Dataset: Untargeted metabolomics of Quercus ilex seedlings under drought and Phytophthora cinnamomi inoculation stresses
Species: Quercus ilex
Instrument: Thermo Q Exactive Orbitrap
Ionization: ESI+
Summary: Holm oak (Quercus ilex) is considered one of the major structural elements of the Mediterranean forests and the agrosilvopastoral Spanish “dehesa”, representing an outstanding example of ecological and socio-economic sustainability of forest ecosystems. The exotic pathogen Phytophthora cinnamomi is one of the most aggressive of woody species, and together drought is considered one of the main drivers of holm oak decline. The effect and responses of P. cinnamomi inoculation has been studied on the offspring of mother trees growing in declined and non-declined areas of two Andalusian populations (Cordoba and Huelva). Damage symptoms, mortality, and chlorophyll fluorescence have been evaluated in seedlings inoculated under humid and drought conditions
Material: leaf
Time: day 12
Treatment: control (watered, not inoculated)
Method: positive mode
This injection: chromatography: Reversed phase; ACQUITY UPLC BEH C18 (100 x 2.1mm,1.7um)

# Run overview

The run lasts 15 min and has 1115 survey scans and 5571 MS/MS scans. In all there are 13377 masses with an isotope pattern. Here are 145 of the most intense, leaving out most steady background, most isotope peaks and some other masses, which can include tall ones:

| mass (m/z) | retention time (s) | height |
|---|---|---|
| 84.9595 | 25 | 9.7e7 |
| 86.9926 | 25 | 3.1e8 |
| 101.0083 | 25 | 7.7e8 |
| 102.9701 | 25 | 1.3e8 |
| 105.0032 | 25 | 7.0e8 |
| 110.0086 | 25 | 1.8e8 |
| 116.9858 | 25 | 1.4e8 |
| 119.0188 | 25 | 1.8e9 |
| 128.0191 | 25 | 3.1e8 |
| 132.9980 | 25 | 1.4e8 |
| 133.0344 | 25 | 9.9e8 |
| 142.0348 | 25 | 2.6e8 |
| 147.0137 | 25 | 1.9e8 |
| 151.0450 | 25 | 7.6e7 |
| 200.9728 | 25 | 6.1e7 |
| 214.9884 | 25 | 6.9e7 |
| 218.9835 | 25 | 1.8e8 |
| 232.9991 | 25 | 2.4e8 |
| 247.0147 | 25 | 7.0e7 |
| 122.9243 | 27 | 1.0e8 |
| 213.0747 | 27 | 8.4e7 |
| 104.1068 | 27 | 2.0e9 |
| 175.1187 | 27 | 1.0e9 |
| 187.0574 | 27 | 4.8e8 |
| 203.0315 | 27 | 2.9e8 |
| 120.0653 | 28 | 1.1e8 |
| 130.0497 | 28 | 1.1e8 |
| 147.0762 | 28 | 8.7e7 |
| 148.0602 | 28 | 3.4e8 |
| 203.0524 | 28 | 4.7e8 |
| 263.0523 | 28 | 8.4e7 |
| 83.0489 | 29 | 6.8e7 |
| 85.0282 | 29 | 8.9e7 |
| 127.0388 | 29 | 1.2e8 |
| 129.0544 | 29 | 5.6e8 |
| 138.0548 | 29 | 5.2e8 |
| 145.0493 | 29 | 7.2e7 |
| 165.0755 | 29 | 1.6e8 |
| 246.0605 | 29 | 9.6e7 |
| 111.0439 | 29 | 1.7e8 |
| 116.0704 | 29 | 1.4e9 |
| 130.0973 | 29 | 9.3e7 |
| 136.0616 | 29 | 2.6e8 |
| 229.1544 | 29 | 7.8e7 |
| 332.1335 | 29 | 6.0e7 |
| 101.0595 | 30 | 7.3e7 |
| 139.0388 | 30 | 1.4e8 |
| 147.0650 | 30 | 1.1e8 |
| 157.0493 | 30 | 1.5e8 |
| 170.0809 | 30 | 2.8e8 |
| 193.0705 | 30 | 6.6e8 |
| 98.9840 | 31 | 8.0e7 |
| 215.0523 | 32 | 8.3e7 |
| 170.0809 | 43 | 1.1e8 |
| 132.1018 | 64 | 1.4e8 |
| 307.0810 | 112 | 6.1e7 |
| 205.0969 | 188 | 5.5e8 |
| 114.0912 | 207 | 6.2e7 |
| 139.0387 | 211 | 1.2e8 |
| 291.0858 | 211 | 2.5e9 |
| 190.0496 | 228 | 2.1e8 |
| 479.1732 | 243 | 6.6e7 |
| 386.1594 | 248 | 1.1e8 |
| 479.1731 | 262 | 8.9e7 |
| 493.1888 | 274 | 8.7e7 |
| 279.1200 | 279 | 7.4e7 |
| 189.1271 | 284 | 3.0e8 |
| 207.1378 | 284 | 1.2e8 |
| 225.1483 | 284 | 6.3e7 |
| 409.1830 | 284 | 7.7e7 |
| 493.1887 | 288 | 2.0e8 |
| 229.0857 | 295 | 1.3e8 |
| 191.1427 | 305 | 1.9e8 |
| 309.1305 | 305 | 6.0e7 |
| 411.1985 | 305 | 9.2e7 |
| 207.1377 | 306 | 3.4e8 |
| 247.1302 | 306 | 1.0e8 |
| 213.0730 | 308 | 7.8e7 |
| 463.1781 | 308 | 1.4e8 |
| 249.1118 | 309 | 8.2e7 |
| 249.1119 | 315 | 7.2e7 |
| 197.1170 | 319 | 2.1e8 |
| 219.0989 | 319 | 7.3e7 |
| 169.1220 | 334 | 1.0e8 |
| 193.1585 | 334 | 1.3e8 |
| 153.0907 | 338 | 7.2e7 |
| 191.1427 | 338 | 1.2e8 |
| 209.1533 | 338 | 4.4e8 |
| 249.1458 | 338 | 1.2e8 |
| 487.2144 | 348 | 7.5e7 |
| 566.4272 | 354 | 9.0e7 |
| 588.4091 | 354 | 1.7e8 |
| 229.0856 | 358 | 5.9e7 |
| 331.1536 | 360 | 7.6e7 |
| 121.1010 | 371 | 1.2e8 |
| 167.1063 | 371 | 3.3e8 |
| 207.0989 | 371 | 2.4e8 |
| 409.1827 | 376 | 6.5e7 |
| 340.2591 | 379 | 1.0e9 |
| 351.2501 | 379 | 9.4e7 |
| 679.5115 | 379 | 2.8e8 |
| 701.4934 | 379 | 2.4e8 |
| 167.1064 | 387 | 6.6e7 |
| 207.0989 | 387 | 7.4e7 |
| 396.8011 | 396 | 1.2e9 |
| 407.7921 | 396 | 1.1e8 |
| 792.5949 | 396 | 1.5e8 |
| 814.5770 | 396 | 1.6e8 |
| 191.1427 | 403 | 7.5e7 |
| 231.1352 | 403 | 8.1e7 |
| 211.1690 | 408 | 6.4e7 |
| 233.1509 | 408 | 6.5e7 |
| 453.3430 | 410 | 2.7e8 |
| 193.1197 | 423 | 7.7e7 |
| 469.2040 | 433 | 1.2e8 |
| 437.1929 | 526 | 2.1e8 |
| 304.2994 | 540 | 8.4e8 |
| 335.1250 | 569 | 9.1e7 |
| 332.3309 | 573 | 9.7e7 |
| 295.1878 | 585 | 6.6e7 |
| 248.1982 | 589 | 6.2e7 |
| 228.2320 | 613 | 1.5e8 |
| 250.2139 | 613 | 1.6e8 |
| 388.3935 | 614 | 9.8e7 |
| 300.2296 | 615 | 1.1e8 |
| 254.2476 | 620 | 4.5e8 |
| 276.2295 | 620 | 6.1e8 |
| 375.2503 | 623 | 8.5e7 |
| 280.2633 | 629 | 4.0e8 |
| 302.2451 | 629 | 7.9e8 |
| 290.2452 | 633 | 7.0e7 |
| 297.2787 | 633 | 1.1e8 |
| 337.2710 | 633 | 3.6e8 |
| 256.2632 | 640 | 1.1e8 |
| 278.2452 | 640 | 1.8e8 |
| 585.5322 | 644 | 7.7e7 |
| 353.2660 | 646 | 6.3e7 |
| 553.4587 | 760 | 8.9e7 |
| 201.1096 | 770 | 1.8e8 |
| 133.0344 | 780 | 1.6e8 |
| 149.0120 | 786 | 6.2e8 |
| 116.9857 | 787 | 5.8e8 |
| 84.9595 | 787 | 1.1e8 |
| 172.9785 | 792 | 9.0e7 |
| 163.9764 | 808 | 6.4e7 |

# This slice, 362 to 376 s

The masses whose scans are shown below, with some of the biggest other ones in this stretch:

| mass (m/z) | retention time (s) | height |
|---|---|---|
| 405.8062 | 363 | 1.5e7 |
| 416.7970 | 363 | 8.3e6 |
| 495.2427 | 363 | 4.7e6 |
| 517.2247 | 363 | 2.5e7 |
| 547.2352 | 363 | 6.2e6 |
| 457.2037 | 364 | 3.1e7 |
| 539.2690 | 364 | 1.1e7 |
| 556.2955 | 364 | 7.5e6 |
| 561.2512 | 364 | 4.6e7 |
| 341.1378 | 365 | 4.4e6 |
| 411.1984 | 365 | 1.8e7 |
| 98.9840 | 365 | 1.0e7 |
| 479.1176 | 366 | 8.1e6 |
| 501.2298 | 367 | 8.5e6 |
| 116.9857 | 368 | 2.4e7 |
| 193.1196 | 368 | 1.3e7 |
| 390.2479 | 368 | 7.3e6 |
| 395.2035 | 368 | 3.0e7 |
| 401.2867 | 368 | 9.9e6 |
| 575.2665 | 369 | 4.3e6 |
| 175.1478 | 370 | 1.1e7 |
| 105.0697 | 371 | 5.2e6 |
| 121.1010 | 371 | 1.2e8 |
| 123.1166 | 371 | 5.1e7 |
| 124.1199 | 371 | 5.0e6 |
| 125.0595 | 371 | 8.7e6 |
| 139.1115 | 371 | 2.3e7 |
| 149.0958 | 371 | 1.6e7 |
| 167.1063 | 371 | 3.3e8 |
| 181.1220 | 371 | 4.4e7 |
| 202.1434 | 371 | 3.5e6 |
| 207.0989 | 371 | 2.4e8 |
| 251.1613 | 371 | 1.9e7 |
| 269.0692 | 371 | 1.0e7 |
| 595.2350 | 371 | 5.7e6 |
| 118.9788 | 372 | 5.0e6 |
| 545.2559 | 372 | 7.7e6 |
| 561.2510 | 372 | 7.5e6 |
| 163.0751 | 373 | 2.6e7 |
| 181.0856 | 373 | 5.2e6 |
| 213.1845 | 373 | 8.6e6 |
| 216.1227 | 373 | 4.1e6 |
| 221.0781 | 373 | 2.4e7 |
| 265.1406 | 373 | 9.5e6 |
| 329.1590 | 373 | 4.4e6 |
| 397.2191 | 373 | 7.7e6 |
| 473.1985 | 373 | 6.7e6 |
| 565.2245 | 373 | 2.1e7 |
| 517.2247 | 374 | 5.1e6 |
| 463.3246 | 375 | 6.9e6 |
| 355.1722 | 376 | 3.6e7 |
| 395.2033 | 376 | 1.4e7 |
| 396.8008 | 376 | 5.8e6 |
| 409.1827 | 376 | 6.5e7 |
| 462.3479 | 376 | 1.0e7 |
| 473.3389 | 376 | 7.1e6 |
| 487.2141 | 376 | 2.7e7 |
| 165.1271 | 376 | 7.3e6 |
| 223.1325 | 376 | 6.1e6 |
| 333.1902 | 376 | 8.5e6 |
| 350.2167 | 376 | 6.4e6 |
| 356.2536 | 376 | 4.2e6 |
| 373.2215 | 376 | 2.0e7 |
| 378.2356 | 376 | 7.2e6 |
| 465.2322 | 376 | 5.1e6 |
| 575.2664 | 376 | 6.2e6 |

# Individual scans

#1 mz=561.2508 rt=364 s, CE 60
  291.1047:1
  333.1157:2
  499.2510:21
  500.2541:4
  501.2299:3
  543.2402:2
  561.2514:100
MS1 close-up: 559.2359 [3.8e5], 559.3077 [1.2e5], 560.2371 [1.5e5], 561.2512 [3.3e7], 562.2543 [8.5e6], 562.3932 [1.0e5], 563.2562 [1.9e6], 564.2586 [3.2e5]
Likely formula C24H42O13 ([M+Na]+, ion C24H42NaO13+).
Peaks:
  333.1157 C12H22NaO9+
  499.2510 C23H40NaO10+
  501.2299 C22H38NaO11+
  543.2402 C24H40NaO12+
  561.2514 precursor

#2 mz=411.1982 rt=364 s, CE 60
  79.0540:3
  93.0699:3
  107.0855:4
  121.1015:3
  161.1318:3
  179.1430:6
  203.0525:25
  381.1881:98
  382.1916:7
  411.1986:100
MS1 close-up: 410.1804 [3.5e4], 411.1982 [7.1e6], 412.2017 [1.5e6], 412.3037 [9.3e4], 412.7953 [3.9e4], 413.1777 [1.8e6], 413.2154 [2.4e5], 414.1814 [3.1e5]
Likely formula C19H32O8 ([M+Na]+, ion C19H32NaO8+).
Peaks:
  107.0855 C8H11+
  179.1430 C12H19O+
  203.0525 C6H12NaO6+
  381.1881 C18H30NaO7+
  411.1986 precursor

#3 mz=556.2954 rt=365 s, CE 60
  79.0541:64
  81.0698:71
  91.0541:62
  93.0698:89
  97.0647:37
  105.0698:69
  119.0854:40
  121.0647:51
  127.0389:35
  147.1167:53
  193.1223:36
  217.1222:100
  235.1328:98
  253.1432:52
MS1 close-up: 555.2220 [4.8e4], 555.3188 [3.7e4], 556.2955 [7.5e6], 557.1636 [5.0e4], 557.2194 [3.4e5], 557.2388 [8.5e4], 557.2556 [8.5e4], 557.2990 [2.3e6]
Appears at about the same time as scan 1, and the two masses fit one molecule, C24H42O13, as [M+Na]+ there and [M+NH4]+ here. So this ion is probably C24H46NO13+.
Peaks:
  79.0541 C6H7+
  81.0698 C6H9+
  91.0541 C7H7+
  93.0698 C7H9+
  97.0647 C6H9O+
  105.0698 C8H9+
  119.0854 C9H11+
  121.0647 C8H9O+
  127.0389 C6H7O3+
  147.1167 C11H15+
  193.1223 C12H17O2+
  217.1222 C14H17O2+
  235.1328 C14H19O3+
  253.1432 C14H21O4+

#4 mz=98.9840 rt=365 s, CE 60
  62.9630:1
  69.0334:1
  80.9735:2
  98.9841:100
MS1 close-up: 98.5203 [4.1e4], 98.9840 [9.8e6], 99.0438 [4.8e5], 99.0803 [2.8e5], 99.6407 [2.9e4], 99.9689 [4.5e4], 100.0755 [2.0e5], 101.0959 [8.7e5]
Likely inorganic or metal-containing ion.

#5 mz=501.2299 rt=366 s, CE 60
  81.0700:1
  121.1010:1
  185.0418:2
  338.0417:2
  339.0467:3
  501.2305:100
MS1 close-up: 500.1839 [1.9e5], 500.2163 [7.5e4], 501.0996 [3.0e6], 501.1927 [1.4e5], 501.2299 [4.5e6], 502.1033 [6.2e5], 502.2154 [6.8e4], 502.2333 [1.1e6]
Small ions: 121.1010 C9H13+, 81.0700 C6H9+.

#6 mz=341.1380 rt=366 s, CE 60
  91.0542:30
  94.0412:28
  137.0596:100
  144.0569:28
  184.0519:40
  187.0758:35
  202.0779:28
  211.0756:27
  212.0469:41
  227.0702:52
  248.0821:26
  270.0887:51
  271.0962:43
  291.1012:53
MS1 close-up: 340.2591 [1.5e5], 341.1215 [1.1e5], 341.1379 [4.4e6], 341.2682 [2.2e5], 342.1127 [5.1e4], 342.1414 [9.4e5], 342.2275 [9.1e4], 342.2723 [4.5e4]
Ion formula C20H21O5+; adduct and structure open.
Peaks:
  91.0542 C7H7+
  94.0412 C6H6O+•
  137.0596 C8H9O2+
  144.0569 C10H8O+•
  184.0519 C12H8O2+•
  187.0758 C12H11O2+
  202.0779 C16H10+•
  211.0756 C14H11O2+
  212.0469 C13H8O3+•
  227.0702 C14H11O3+
  248.0821 C17H12O2+•
  270.0887 C16H14O4+•
  271.0962 C16H15O4+
  291.1012 C19H15O3+

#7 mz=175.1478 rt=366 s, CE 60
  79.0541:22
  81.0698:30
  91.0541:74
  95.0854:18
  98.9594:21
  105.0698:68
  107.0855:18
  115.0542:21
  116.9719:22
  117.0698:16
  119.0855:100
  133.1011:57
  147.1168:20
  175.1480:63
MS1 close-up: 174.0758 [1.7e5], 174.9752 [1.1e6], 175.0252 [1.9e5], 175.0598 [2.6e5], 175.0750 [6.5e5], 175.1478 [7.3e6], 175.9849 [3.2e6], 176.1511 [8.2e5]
Ion formula C13H19+; adduct and structure open. May be an in-source fragment.
Peaks:
  79.0541 C6H7+
  81.0698 C6H9+
  91.0541 C7H7+
  95.0854 C7H11+
  105.0698 C8H9+
  107.0855 C8H11+
  117.0698 C9H9+
  119.0855 C9H11+
  133.1011 C10H13+
  147.1168 C11H15+
  175.1480 precursor

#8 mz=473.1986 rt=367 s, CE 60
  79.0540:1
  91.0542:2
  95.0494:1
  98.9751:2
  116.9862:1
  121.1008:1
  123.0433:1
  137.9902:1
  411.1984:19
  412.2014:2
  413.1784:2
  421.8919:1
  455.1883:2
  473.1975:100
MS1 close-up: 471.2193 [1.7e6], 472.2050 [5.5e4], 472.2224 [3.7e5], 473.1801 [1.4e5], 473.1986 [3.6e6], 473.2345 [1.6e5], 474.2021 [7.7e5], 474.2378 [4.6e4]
Ion formula probably C20H34NaO11+.
Peaks:
  79.0540 C6H7+
  91.0542 C7H7+
  95.0494 C6H7O+
  121.1008 C9H13+
  123.0433 C7H7O2+
  411.1984 C19H32NaO8+
  413.1784 C18H30NaO9+
  455.1883 C20H32NaO10+
  473.1975 precursor

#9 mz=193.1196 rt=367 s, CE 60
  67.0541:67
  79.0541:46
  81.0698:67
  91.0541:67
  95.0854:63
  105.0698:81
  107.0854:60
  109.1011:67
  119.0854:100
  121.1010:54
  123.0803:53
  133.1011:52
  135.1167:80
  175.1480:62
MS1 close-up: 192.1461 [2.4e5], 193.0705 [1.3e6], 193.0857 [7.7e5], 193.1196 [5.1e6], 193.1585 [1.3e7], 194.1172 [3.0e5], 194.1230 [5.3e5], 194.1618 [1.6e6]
Ion formula C10H18NaO2+; adduct and structure open. A better scan would help confirm this. The spectrum may be mixed.
Peaks:
  67.0541 C5H7+
  79.0541 C6H7+
  81.0698 C6H9+
  91.0541 C7H7+
  95.0854 C7H11+
  105.0698 C8H9+
  107.0854 C8H11+
  109.1011 C8H13+
  119.0854 C9H11+
  121.1010 C9H13+
  123.0803 C8H11O+
  133.1011 C10H13+
  135.1167 C10H15+
Possible structures for C10H18O2 [M+Na]+ (probability):
  Sobrerol, CC1=CCC(C(C)(C)O)CC1O, p=0.37
  2-exo-hydroxy-1,8-cineole, CC1(C)OC2(C)CCC1CC2O, p=0.05
  1,7,7-trimethylbicyclo[2.2.1]heptane-2,3-diol, CC1(C)C2CCC1(C)C(O)C2O, p=0.03
  2-[(1S)-4-(hydroxymethyl)cyclohex-3-en-1-yl]propan-2-ol, CC(C)(O)C1CC=C(CO)CC1, p=0.03
  CC1(C)C2CC(O)C(C)(O)C1C2, p=0.03
  something else, p=0.49

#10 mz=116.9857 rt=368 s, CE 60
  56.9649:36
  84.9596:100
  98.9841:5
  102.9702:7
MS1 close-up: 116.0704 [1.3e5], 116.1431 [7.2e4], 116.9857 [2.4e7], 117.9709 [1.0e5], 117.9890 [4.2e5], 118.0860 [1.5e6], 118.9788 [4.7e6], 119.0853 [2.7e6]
Likely inorganic or metal-containing ion.

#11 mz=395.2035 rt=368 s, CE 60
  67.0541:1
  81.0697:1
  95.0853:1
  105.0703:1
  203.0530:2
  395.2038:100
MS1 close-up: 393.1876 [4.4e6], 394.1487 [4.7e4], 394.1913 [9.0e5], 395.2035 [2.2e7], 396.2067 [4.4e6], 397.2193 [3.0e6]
Ion formula probably C19H32NaO7+.
Peaks:
  67.0541 C5H7+
  81.0697 C6H9+
  95.0853 C7H11+
  105.0703 C8H9+
  203.0530 C6H12NaO6+
  395.2038 precursor

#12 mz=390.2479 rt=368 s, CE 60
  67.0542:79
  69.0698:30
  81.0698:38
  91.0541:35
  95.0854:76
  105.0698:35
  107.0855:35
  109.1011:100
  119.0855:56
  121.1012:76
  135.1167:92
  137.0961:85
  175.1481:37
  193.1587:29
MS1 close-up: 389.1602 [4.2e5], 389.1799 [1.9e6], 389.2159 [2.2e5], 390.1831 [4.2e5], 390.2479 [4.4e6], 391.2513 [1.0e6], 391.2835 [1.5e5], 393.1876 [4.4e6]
Likely formula C19H32O7 ([M+NH4]+, ion C19H36NO7+).
Peaks:
  67.0542 C5H7+
  69.0698 C5H9+
  81.0698 C6H9+
  91.0541 C7H7+
  95.0854 C7H11+
  105.0698 C8H9+
  107.0855 C8H11+
  109.1011 C8H13+
  119.0855 C9H11+
  121.1012 C9H13+
  135.1167 C10H15+
  137.0961 C9H13O+
  175.1481 C13H19+
  193.1587 C13H21O+

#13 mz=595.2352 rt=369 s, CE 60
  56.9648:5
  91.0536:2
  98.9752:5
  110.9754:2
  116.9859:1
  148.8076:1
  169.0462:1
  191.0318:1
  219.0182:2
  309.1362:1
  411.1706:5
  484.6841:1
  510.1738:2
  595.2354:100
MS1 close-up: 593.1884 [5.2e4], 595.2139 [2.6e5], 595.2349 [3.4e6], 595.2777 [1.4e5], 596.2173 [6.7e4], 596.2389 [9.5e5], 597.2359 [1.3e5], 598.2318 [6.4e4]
Ion formula C27H40NaO13+; adduct and structure open. A better scan would help confirm this.

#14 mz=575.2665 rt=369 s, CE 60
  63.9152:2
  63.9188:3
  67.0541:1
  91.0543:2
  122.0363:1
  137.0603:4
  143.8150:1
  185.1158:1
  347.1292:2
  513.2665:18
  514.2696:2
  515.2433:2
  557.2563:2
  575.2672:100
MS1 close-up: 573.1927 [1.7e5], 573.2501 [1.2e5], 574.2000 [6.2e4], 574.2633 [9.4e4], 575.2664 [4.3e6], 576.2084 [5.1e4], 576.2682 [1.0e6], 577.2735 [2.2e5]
Precursor loses H2O to 557.2563. Small ions: 91.0543 C7H7+, 67.0541 C5H7+.

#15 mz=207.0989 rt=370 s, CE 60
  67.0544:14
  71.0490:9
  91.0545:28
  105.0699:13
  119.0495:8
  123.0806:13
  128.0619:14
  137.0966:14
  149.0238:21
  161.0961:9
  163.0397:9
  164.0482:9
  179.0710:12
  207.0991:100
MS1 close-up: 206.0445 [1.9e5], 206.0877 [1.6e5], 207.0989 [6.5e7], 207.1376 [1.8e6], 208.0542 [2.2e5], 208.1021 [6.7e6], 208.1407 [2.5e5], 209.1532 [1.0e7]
Ion formula C10H16NaO3+; adduct and structure open. This ion alone may not settle the call.

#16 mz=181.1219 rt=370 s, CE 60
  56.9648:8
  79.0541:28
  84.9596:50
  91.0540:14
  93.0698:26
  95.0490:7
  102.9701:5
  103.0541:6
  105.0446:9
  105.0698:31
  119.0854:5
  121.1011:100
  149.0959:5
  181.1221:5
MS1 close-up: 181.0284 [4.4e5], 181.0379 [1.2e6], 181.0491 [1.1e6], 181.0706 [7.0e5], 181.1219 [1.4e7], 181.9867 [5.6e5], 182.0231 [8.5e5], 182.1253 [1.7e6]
Ion formula C11H17O2+; adduct and structure open.
Peaks:
  79.0541 C6H7+
  91.0540 C7H7+
  93.0698 C7H9+
  95.0490 C6H7O+
  103.0541 C8H7+
  105.0698 C8H9+
  119.0854 C9H11+
  121.1011 C9H13+
  149.0959 C10H13O+
  181.1221 precursor

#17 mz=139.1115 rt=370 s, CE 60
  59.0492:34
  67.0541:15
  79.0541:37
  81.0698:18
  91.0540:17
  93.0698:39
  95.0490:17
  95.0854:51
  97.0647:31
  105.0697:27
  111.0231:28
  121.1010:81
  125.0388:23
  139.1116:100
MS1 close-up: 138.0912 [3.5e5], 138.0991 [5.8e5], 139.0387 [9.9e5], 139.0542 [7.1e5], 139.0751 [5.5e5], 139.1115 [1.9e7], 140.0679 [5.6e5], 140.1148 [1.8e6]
Ion formula C9H15O+; adduct and structure open.
Peaks:
  59.0492 C3H7O+
  67.0541 C5H7+
  79.0541 C6H7+
  81.0698 C6H9+
  91.0540 C7H7+
  93.0698 C7H9+
  95.0490 C6H7O+
  95.0854 C7H11+
  97.0647 C6H9O+
  105.0697 C8H9+
  121.1010 C9H13+
  139.1116 precursor

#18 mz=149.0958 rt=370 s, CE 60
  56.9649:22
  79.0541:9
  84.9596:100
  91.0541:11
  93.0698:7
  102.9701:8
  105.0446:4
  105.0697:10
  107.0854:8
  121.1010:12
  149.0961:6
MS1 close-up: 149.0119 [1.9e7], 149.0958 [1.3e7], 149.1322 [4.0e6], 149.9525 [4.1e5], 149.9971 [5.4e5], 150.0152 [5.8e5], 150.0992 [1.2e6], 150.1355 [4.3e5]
Ion formula C10H13O+; adduct and structure open. Some main peaks are unassigned, so the spectrum may be mixed. The spectrum may be mixed.

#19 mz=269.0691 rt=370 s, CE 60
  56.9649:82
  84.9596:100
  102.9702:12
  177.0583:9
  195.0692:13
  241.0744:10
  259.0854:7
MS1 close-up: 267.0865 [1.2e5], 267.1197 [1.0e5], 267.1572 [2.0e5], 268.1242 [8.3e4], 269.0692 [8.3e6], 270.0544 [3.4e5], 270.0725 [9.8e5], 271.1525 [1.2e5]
Likely calcium adduct ion: CaC11H17O5+.

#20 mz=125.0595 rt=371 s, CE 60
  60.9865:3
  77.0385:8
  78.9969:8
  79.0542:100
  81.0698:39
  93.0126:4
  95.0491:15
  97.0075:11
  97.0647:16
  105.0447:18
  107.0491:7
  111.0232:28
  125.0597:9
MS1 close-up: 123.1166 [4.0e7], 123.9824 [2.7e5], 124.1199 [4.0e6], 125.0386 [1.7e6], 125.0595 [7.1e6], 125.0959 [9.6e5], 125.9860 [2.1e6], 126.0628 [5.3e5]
Ion formula C7H9O2+; adduct and structure open.
Peaks:
  77.0385 C6H5+
  79.0542 C6H7+
  81.0698 C6H9+
  95.0491 C6H7O+
  97.0647 C6H9O+
  107.0491 C7H7O+
  125.0597 precursor

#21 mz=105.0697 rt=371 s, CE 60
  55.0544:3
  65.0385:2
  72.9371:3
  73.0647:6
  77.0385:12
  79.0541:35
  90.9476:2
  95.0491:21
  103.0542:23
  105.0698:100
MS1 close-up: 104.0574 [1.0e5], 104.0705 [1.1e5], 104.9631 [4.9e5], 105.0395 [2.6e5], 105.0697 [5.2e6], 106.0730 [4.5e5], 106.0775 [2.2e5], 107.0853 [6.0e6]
Appears at about the same time as scan 15, whose fragments include this mass, so it may be a piece formed before the scan. Going by this scan only: Ion formula C8H9+; adduct and structure open.

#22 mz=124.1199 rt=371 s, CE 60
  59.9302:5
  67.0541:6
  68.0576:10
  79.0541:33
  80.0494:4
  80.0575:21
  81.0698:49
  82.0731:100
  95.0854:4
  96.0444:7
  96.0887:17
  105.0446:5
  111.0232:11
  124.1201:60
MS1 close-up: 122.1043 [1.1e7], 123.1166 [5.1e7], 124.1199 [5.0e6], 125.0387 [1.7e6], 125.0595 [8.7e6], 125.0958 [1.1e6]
Precursor loses C2H4 to 96.0887, C3H6 to 82.0731.

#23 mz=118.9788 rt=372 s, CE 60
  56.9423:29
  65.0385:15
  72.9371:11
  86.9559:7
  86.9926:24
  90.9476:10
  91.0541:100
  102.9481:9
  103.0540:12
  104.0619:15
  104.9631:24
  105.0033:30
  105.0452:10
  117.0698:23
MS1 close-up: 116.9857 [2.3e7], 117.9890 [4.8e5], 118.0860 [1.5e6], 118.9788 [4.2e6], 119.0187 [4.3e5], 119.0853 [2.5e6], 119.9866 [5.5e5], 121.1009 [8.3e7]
Precursor loses C2H4 to 90.9476, C2H6O to 72.9371.

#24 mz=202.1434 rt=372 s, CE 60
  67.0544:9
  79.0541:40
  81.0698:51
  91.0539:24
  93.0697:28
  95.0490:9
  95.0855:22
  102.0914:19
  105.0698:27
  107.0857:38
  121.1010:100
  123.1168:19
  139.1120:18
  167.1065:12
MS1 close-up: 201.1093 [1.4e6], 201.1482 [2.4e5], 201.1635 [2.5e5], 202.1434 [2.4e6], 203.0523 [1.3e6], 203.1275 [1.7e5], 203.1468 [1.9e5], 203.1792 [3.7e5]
Ion formula C10H20NO3+; adduct and structure open.
Peaks:
  67.0544 C5H7+
  79.0541 C6H7+
  81.0698 C6H9+
  91.0539 C7H7+
  93.0697 C7H9+
  95.0490 C6H7O+
  95.0855 C7H11+
  105.0698 C8H9+
  107.0857 C8H11+
  121.1010 C9H13+
  123.1168 C9H15+
  139.1120 C9H15O+
  167.1065 C10H15O2+

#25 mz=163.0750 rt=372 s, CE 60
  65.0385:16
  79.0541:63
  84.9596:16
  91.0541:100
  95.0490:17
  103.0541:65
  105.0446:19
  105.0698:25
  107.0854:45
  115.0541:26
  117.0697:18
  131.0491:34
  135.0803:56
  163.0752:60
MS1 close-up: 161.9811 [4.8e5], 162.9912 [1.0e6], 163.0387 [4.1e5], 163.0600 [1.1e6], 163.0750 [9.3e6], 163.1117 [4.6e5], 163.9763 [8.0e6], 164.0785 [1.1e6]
Ion formula C10H11O2+; adduct and structure open.
Peaks:
  65.0385 C5H5+
  79.0541 C6H7+
  91.0541 C7H7+
  95.0490 C6H7O+
  103.0541 C8H7+
  105.0698 C8H9+
  107.0854 C8H11+
  115.0541 C9H7+
  117.0697 C9H9+
  131.0491 C9H7O+
  135.0803 C9H11O+
  163.0752 precursor

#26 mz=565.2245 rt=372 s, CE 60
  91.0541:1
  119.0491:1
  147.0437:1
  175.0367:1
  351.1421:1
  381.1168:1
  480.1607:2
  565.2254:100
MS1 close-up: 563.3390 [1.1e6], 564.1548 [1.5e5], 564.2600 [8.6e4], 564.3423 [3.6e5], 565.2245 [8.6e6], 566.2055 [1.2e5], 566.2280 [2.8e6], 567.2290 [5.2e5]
Ion formula probably C26H38NaO12+.
Peaks:
  91.0541 C7H7+
  119.0491 C8H7O+
  147.0437 C9H7O2+
  175.0367 C8H8NaO3+
  351.1421 C16H24NaO7+
  381.1168 C18H21O9+
  480.1607 C21H29NaO11+•
  565.2254 precursor

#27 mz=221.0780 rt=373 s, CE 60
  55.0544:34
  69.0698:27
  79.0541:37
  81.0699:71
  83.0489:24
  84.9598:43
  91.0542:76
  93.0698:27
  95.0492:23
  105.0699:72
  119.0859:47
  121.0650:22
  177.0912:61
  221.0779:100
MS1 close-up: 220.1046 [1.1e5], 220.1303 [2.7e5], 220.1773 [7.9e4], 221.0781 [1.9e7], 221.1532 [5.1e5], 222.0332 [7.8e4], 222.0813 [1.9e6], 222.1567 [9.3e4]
Likely formula C10H14O4 ([M+Na]+, ion C10H14NaO4+). This ion alone may not settle the call.
Peaks:
  55.0544 C4H7+
  69.0698 C5H9+
  79.0541 C6H7+
  81.0699 C6H9+
  83.0489 C5H7O+
  91.0542 C7H7+
  93.0698 C7H9+
  95.0492 C6H7O+
  105.0699 C8H9+
  119.0859 C9H11+
  121.0650 C8H9O+
  221.0779 precursor

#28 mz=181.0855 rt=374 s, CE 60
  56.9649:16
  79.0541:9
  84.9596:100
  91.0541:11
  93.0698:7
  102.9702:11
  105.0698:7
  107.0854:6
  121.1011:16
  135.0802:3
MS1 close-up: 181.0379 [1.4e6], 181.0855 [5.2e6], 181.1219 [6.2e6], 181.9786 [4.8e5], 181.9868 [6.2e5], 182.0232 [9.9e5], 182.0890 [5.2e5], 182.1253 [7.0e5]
Ion formula C10H13O3+; adduct and structure open. A better scan would help confirm this. Some main peaks are unassigned, so the spectrum may be mixed. The spectrum may be mixed.

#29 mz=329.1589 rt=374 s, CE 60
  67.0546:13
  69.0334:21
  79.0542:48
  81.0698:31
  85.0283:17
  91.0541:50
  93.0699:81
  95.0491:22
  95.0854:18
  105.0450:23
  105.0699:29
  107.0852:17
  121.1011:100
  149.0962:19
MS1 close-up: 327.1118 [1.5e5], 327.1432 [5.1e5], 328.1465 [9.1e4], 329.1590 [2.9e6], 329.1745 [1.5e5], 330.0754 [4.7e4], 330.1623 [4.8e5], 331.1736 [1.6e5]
Level 3: related to the [M+H]+ ion of [(2S,3R,4S,5S,6R)-3,4,5-trihydroxy-6-(hydroxymethyl)oxan-2-yl] (2E,6E)-8-hydroxy-2,6-dimethylocta-2,6-dienoate, CC(=CCO)CCC=C(C)C(=O)OC1OC(CO)C(O)C(O)C1O, with -H2O (-18.0106 Da). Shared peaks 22, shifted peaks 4. That gives C16H25O7+. The link is tentative.
Peaks:
  79.0542 C6H7+
  81.0698 C6H9+
  85.0283 C4H5O2+
  91.0541 C7H7+
  93.0699 C7H9+
  95.0491 C6H7O+
  95.0854 C7H11+
  105.0699 C8H9+
  107.0852 C8H11+
  121.1011 C9H13+
  149.0962 C10H13O+

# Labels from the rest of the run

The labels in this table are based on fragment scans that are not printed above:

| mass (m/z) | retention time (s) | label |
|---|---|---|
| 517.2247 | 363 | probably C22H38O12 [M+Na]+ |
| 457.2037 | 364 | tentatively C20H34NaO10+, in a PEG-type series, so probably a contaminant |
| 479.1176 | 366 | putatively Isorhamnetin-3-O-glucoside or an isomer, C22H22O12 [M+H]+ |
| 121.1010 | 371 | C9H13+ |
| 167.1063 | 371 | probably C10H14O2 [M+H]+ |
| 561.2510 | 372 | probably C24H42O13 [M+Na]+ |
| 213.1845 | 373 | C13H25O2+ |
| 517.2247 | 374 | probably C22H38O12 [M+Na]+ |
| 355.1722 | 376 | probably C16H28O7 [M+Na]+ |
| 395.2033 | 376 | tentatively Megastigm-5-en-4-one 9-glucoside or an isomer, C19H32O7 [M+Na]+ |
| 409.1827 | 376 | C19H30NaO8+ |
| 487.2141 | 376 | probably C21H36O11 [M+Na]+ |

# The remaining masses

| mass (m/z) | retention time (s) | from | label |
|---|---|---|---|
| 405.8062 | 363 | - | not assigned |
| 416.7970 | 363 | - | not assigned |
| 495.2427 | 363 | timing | probably [M+H]+ of the molecule that gives 517.2247 (C22H38O12) |
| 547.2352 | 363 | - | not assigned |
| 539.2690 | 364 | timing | probably [M+H]+ of the molecule that gives 561.2512 (C24H42O13) |
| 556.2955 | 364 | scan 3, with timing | probably [M+NH4]+ of the molecule that gives 561.2512 (C24H42O13) |
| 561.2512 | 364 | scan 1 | probably C24H42O13 [M+Na]+ |
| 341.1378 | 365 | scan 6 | C20H21O5+ |
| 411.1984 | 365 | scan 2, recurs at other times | probably C19H32O8 [M+Na]+ (perhaps background, or a peak's tail) |
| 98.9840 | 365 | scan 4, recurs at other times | probably an inorganic or metal-containing ion (perhaps background, or a peak's tail) |
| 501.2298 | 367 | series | probably an ethoxylated polymer, one of a series 44.026 Da apart in neutral mass |
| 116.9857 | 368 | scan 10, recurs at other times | probably an inorganic or metal-containing ion (perhaps background, or a peak's tail) |
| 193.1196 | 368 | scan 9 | probably C10H18NaO2+ (the spectrum may be mixed) |
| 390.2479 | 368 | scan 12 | probably C19H32O7 [M+NH4]+ |
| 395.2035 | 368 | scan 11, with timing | probably [M+Na]+ of the molecule that gives 390.2479 (C19H32O7) |
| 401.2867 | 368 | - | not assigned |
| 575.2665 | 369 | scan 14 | not assigned |
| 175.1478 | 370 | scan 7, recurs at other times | C13H19+ (perhaps background, or a peak's tail) |
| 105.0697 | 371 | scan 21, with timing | C8H9+, probably an in-source fragment of the molecule that gives 207.0989 (C10H16NaO3+) |
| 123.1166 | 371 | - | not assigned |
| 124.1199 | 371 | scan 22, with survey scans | probably an isotope peak of 123.1166 |
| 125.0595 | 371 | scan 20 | C7H9O2+ |
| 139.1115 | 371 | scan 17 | C9H15O+ |
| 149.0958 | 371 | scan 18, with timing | probably [M+H-H2O]+ of the molecule that gives 167.1063 (C10H14O2) |
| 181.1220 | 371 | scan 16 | C11H17O2+ |
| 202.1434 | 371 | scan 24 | C10H20NO3+, which with 207.0989 fits [M+NH4]+ of C10H16O3 |
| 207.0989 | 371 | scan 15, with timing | probably [M+Na]+ of the molecule that gives 202.1434 (C10H16O3) |
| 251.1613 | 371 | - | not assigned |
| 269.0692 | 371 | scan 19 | probably a calcium adduct ion |
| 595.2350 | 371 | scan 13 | probably C27H40NaO13+ |
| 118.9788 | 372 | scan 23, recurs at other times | not assigned (perhaps background, or a peak's tail) |
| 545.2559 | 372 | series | probably an ethoxylated polymer, one of a series 44.026 Da apart in neutral mass |
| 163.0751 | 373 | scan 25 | C10H11O2+ |
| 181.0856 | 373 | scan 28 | probably C10H13O3+ (the spectrum may be mixed) |
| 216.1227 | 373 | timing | probably [M+NH4]+ of the molecule that gives 221.0781 (C10H14O4) |
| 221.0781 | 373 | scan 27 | probably C10H14O4 [M+Na]+ |
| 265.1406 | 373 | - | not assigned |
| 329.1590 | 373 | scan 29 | C16H25O7+ |
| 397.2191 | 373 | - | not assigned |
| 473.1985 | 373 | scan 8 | tentatively C20H34NaO11+ |
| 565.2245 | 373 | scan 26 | tentatively C26H38NaO12+ |
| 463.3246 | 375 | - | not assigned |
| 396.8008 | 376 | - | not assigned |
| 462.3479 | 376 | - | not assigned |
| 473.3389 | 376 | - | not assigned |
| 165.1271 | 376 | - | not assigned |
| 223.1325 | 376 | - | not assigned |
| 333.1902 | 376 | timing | probably [M+H]+ of the molecule that gives 355.1722 (C16H28O7) |
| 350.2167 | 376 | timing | probably [M+NH4]+ of the molecule that gives 355.1722 (C16H28O7) |
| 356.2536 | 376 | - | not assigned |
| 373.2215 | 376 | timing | probably [M+H]+ of the molecule that gives 395.2033 (tentatively Megastigm-5-en-4-one 9-glucoside or an isomer) |
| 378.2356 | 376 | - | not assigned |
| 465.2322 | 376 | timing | probably [M+H]+ of the molecule that gives 487.2141 (C21H36O11) |
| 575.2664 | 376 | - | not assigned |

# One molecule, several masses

- At 363 s, 2 masses probably come from one molecule, C22H38O12: 517.2247 [M+Na]+ and 495.2427 [M+H]+.
- At 364 s, 3 masses probably come from one molecule, C24H42O13: 561.2512 [M+Na]+, 539.2690 [M+H]+ and 556.2955 [M+NH4]+.
- At 368 s, 2 masses probably come from one molecule, C19H32O7: 390.2479 [M+NH4]+ and 395.2035 [M+Na]+.
- At 371 s, 2 masses probably come from one molecule, C10H14O2: 167.1063 [M+H]+ and 149.0958 [M+H-H2O]+.
- At 371 s, 2 masses probably come from one molecule, C10H16O3: 202.1434 [M+NH4]+ and 207.0989 [M+Na]+.
- At 373 s, 2 masses probably come from one molecule, C10H14O4: 221.0781 [M+Na]+ and 216.1227 [M+NH4]+.
- At 376 s, 2 masses probably come from one molecule, tentatively Megastigm-5-en-4-one 9-glucoside or an isomer (C19H32O7): 395.2033 [M+Na]+ and 373.2215 [M+H]+.
- At 376 s, 3 masses probably come from one molecule, C16H28O7: 355.1722 [M+Na]+, 333.1902 [M+H]+ and 350.2167 [M+NH4]+.
- At 376 s, 2 masses probably come from one molecule, C21H36O11: 487.2141 [M+Na]+ and 465.2322 [M+H]+.